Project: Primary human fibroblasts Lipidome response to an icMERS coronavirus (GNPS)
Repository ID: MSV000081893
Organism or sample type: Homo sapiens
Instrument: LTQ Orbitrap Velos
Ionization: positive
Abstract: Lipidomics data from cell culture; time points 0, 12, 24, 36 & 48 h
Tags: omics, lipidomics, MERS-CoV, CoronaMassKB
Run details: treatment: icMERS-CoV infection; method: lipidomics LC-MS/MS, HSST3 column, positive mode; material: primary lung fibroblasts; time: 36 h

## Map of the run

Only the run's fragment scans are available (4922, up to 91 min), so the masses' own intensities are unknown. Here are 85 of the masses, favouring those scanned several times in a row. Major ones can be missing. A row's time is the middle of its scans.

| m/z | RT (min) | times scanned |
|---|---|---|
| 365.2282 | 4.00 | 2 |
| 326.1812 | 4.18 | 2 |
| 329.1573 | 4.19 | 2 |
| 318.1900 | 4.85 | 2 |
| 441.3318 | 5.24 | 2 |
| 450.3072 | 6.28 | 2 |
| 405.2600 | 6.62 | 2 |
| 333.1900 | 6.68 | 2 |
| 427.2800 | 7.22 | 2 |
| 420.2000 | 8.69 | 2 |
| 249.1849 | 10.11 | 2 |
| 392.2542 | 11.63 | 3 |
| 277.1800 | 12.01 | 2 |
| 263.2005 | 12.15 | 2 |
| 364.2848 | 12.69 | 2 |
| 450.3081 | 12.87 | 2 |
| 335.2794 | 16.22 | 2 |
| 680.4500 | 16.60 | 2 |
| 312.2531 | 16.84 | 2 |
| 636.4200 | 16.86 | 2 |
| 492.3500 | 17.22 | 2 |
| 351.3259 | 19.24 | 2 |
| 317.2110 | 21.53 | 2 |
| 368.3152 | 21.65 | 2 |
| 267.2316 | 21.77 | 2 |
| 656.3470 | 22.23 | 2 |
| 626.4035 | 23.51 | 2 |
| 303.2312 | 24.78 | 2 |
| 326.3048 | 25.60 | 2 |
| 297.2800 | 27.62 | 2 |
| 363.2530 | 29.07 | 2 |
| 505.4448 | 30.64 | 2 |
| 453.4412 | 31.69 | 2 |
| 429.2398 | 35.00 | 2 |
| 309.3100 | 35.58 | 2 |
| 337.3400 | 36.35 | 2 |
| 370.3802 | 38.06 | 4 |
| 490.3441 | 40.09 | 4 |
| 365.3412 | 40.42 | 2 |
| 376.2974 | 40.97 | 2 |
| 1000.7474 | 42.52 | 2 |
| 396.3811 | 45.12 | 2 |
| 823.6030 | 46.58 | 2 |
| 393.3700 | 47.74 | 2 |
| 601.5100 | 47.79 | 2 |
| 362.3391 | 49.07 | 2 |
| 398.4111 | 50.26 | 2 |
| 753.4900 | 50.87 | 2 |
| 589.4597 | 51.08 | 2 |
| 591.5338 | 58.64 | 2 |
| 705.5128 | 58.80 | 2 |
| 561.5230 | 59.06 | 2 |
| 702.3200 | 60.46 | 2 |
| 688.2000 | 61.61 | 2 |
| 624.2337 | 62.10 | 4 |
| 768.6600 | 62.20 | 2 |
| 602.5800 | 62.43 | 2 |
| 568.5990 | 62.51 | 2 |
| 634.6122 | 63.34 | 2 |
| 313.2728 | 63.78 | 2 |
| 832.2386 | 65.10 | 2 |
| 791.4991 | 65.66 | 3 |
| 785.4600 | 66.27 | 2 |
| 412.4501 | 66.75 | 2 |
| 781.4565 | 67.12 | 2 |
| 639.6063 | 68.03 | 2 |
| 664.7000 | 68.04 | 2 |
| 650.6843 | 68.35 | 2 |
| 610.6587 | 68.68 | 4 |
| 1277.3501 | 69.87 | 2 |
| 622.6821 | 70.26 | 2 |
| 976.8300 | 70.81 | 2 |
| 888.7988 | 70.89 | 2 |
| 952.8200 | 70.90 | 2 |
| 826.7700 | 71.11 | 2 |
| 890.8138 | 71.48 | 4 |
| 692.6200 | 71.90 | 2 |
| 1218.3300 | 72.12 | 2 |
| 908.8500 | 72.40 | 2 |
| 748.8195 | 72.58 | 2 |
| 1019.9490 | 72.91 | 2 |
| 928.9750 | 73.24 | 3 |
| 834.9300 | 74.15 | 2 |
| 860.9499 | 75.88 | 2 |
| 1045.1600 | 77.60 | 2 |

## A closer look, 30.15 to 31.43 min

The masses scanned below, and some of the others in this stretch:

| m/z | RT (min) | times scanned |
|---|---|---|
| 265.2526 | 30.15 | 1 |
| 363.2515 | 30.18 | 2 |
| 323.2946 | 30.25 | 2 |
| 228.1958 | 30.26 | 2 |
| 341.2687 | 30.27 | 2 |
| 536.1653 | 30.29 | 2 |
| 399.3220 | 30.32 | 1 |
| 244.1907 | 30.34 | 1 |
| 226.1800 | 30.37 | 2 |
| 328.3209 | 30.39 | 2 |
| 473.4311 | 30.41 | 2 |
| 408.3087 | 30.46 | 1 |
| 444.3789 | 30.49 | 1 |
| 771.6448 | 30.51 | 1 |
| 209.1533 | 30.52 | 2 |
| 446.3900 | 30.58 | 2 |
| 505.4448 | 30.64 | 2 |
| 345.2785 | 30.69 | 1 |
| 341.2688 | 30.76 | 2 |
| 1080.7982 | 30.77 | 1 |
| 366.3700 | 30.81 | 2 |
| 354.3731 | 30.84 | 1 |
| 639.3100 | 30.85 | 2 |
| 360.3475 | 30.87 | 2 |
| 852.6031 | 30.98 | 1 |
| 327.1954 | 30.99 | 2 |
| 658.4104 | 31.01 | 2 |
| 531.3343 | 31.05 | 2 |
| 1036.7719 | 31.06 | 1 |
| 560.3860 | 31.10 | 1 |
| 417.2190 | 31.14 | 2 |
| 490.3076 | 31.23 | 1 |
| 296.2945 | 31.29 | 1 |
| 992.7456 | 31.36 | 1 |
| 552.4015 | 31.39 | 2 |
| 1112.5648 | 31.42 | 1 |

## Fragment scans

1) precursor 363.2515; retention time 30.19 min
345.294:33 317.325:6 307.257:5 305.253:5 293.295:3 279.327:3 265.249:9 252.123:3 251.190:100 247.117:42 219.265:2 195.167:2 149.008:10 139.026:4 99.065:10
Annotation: Composition C20H36NaO4+; not identified further. A better scan would help confirm this.

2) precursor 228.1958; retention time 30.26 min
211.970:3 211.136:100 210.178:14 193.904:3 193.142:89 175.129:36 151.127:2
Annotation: Tentative composition C13H26NO2+. A better scan would help confirm this. Some main peaks are unassigned, so the spectrum may be mixed.

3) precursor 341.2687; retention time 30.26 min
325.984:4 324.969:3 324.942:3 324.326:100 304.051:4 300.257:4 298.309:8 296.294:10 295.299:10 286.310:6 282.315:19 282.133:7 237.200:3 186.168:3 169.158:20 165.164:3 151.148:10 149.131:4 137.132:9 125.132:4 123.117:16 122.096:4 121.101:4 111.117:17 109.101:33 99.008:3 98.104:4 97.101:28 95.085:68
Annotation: Tentative composition C20H37O4+. Another ion of the same compound would help confirm this. Estimated probability 0.73.

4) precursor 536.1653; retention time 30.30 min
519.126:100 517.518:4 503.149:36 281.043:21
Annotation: Reads as siloxane background ion. A better scan would help confirm this. Estimated probability 0.93.

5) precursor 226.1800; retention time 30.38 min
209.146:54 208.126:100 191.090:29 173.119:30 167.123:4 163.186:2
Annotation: Composition C13H24NO2+; not identified further. A better scan would help confirm this. Some main peaks are unassigned, so the spectrum may be mixed.

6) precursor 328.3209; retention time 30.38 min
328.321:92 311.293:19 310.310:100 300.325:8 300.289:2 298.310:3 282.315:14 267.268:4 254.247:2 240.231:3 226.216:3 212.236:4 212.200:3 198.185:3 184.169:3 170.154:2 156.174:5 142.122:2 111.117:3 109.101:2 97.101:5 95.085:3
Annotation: Fragments: 311.293 C20H39O2+, 310.310 C20H40NO+. Tentatively NAE 18:0, CCCCCCCCCCCCCCCCCC(=O)NCCO or a related isomer (C20H41NO2, [M+H]+). Estimated probability 0.60.

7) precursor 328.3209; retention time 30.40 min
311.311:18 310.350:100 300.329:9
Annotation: Composition C20H42NO2+; not identified further. Some main peaks are unassigned, so the spectrum may be mixed.

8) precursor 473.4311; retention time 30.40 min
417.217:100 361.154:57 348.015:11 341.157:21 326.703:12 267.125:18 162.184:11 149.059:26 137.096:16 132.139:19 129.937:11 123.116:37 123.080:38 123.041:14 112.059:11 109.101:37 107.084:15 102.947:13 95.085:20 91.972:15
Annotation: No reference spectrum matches. Formula: undetermined. Small ions: 132.139 C7H18NO+, 123.116 C9H15+, 109.101 C8H13+, 95.085 C7H11+.

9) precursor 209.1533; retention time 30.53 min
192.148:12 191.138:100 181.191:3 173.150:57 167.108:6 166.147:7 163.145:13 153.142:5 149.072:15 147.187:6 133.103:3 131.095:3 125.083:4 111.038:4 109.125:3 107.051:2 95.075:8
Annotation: Tentative composition C13H21O2+. Some main peaks are unassigned, so the spectrum may be mixed.

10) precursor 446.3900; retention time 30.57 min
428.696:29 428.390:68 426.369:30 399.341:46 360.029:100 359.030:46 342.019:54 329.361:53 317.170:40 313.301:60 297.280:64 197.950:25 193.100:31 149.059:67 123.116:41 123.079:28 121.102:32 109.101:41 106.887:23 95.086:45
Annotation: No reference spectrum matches. Formula: undetermined. Small ions: 123.116 C9H15+, 121.102 C9H13+, 109.101 C8H13+, 95.086 C7H11+.

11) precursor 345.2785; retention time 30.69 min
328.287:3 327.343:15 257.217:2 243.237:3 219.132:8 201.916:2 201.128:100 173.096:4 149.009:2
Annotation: Tentative composition C23H37O2+. A better scan would help confirm this. Estimated probability 0.84.

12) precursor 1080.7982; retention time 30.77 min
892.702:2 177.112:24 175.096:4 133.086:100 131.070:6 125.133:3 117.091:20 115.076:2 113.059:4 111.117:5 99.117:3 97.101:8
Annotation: Tentatively CCCCCCCCCCCCCCCCCCOCCOCCOCCOCCOCCOCCOCCOCCOCCOCCOCCOCCOCCOCCOCCOCCOCCOCCO or a related isomer (C54H110O19, [M+NH4]+). Estimated probability 0.52.
Structure candidates for C54H110O19 [M+NH4]+, most likely first:
  CCCCCCCCCCCCCCCCCCOCCOCCOCCOCCOCCOCCOCCOCCOCCOCCOCCOCCOCCOCCOCCOCCOCCOCCO 0.31
  none of these 0.69

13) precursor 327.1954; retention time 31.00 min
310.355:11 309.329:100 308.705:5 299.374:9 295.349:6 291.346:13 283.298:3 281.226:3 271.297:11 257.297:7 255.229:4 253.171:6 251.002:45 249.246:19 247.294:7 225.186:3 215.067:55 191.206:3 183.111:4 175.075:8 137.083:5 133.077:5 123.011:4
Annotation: Composition C21H27O3+; not identified further. A better scan would help confirm this.

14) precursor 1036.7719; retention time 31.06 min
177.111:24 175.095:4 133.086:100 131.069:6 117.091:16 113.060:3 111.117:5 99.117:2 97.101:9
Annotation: Fragment formulas: 177.111 C8H17O4+, 133.086 C6H13O3+, 117.091 C6H13O2+, 97.101 C7H13+. Likely formula C52H106O18 ([M+NH4]+, ion C52H110NO18+). Estimated probability 0.77.

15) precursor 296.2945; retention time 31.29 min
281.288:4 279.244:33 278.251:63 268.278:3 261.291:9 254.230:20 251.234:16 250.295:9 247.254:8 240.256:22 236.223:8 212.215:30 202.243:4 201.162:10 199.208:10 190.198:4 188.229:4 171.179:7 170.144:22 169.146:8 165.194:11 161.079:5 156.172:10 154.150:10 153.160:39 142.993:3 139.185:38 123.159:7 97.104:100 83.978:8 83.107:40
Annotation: Tentative composition C19H38NO+. A better scan would help confirm this.

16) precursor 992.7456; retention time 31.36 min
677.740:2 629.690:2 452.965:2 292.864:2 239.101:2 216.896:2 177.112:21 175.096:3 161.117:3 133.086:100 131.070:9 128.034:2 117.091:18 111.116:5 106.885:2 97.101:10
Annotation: Tentatively CCCCCCCCCCCCCCCCCCOCCOCCOCCOCCOCCOCCOCCOCCOCCOCCOCCOCCOCCOCCOCCOCCO or a related isomer (C50H102O17, [M+NH4]+). Estimated probability 0.52.
Structure candidates for C50H102O17 [M+NH4]+, most likely first:
  CCCCCCCCCCCCCCCCCCOCCOCCOCCOCCOCCOCCOCCOCCOCCOCCOCCOCCOCCOCCOCCOCCO 0.31
  CC(C)CCCCCCCCCCCCCCCOCCOCCOCCOCCOCCOCCOCCOCCOCCOCCOCCOCCOCCOCCOCCOCCO 0.05
  none of these 0.64

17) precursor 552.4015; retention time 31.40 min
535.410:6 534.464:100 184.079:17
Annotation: Composition C28H59NO7P+; not identified further. A better scan would help confirm this. Some main peaks are unassigned, so the spectrum may be mixed.

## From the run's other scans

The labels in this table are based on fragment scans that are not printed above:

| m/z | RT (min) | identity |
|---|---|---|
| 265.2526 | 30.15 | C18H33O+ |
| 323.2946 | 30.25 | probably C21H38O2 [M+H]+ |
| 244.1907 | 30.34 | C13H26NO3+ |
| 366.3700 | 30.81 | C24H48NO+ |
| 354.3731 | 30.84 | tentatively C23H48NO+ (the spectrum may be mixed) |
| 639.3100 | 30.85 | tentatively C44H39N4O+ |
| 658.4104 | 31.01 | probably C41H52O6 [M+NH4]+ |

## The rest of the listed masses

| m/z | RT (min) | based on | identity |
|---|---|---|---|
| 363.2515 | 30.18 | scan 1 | probably C20H36NaO4+ |
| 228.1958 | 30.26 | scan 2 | tentatively C13H26NO2+ (the spectrum may be mixed) |
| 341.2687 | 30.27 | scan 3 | tentatively C20H37O4+ |
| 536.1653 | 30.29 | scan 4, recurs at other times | probably a siloxane background ion (perhaps background, or a peak's tail) |
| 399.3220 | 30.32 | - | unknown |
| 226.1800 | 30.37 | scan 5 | probably C13H24NO2+ (the spectrum may be mixed) |
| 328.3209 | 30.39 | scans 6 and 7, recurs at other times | tentatively NAE 18:0 or an isomer, C20H41NO2 [M+H]+ (perhaps background, or a peak's tail) |
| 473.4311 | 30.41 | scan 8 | unknown |
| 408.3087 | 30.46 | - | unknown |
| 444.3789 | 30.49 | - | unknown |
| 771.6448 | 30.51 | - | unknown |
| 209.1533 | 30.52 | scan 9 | tentatively C13H21O2+ (the spectrum may be mixed) |
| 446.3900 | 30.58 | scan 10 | unknown |
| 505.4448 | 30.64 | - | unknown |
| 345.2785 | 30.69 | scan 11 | tentatively C23H37O2+ |
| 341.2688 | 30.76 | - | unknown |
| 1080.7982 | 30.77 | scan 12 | tentatively CCCCCCCCCCCCCCCCCCOCCOCCOCCOCCOCCOCCOCCOCCOCCOCCOCCOCCOCCOCCOCCOCCOCCOCCO or an isomer, C54H110O19 [M+NH4]+, usually a lab contaminant |
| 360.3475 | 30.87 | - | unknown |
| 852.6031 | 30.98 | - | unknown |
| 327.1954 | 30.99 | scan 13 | probably C21H27O3+ |
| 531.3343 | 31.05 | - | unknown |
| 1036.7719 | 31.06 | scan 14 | probably C52H106O18 [M+NH4]+ |
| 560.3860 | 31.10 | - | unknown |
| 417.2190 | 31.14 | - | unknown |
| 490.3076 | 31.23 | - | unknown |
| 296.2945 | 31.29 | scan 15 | tentatively C19H38NO+ |
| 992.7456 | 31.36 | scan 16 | tentatively CCCCCCCCCCCCCCCCCCOCCOCCOCCOCCOCCOCCOCCOCCOCCOCCOCCOCCOCCOCCOCCOCCO or an isomer, C50H102O17 [M+NH4]+, usually a lab contaminant |
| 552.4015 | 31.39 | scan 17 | probably C28H59NO7P+ (the spectrum may be mixed) |
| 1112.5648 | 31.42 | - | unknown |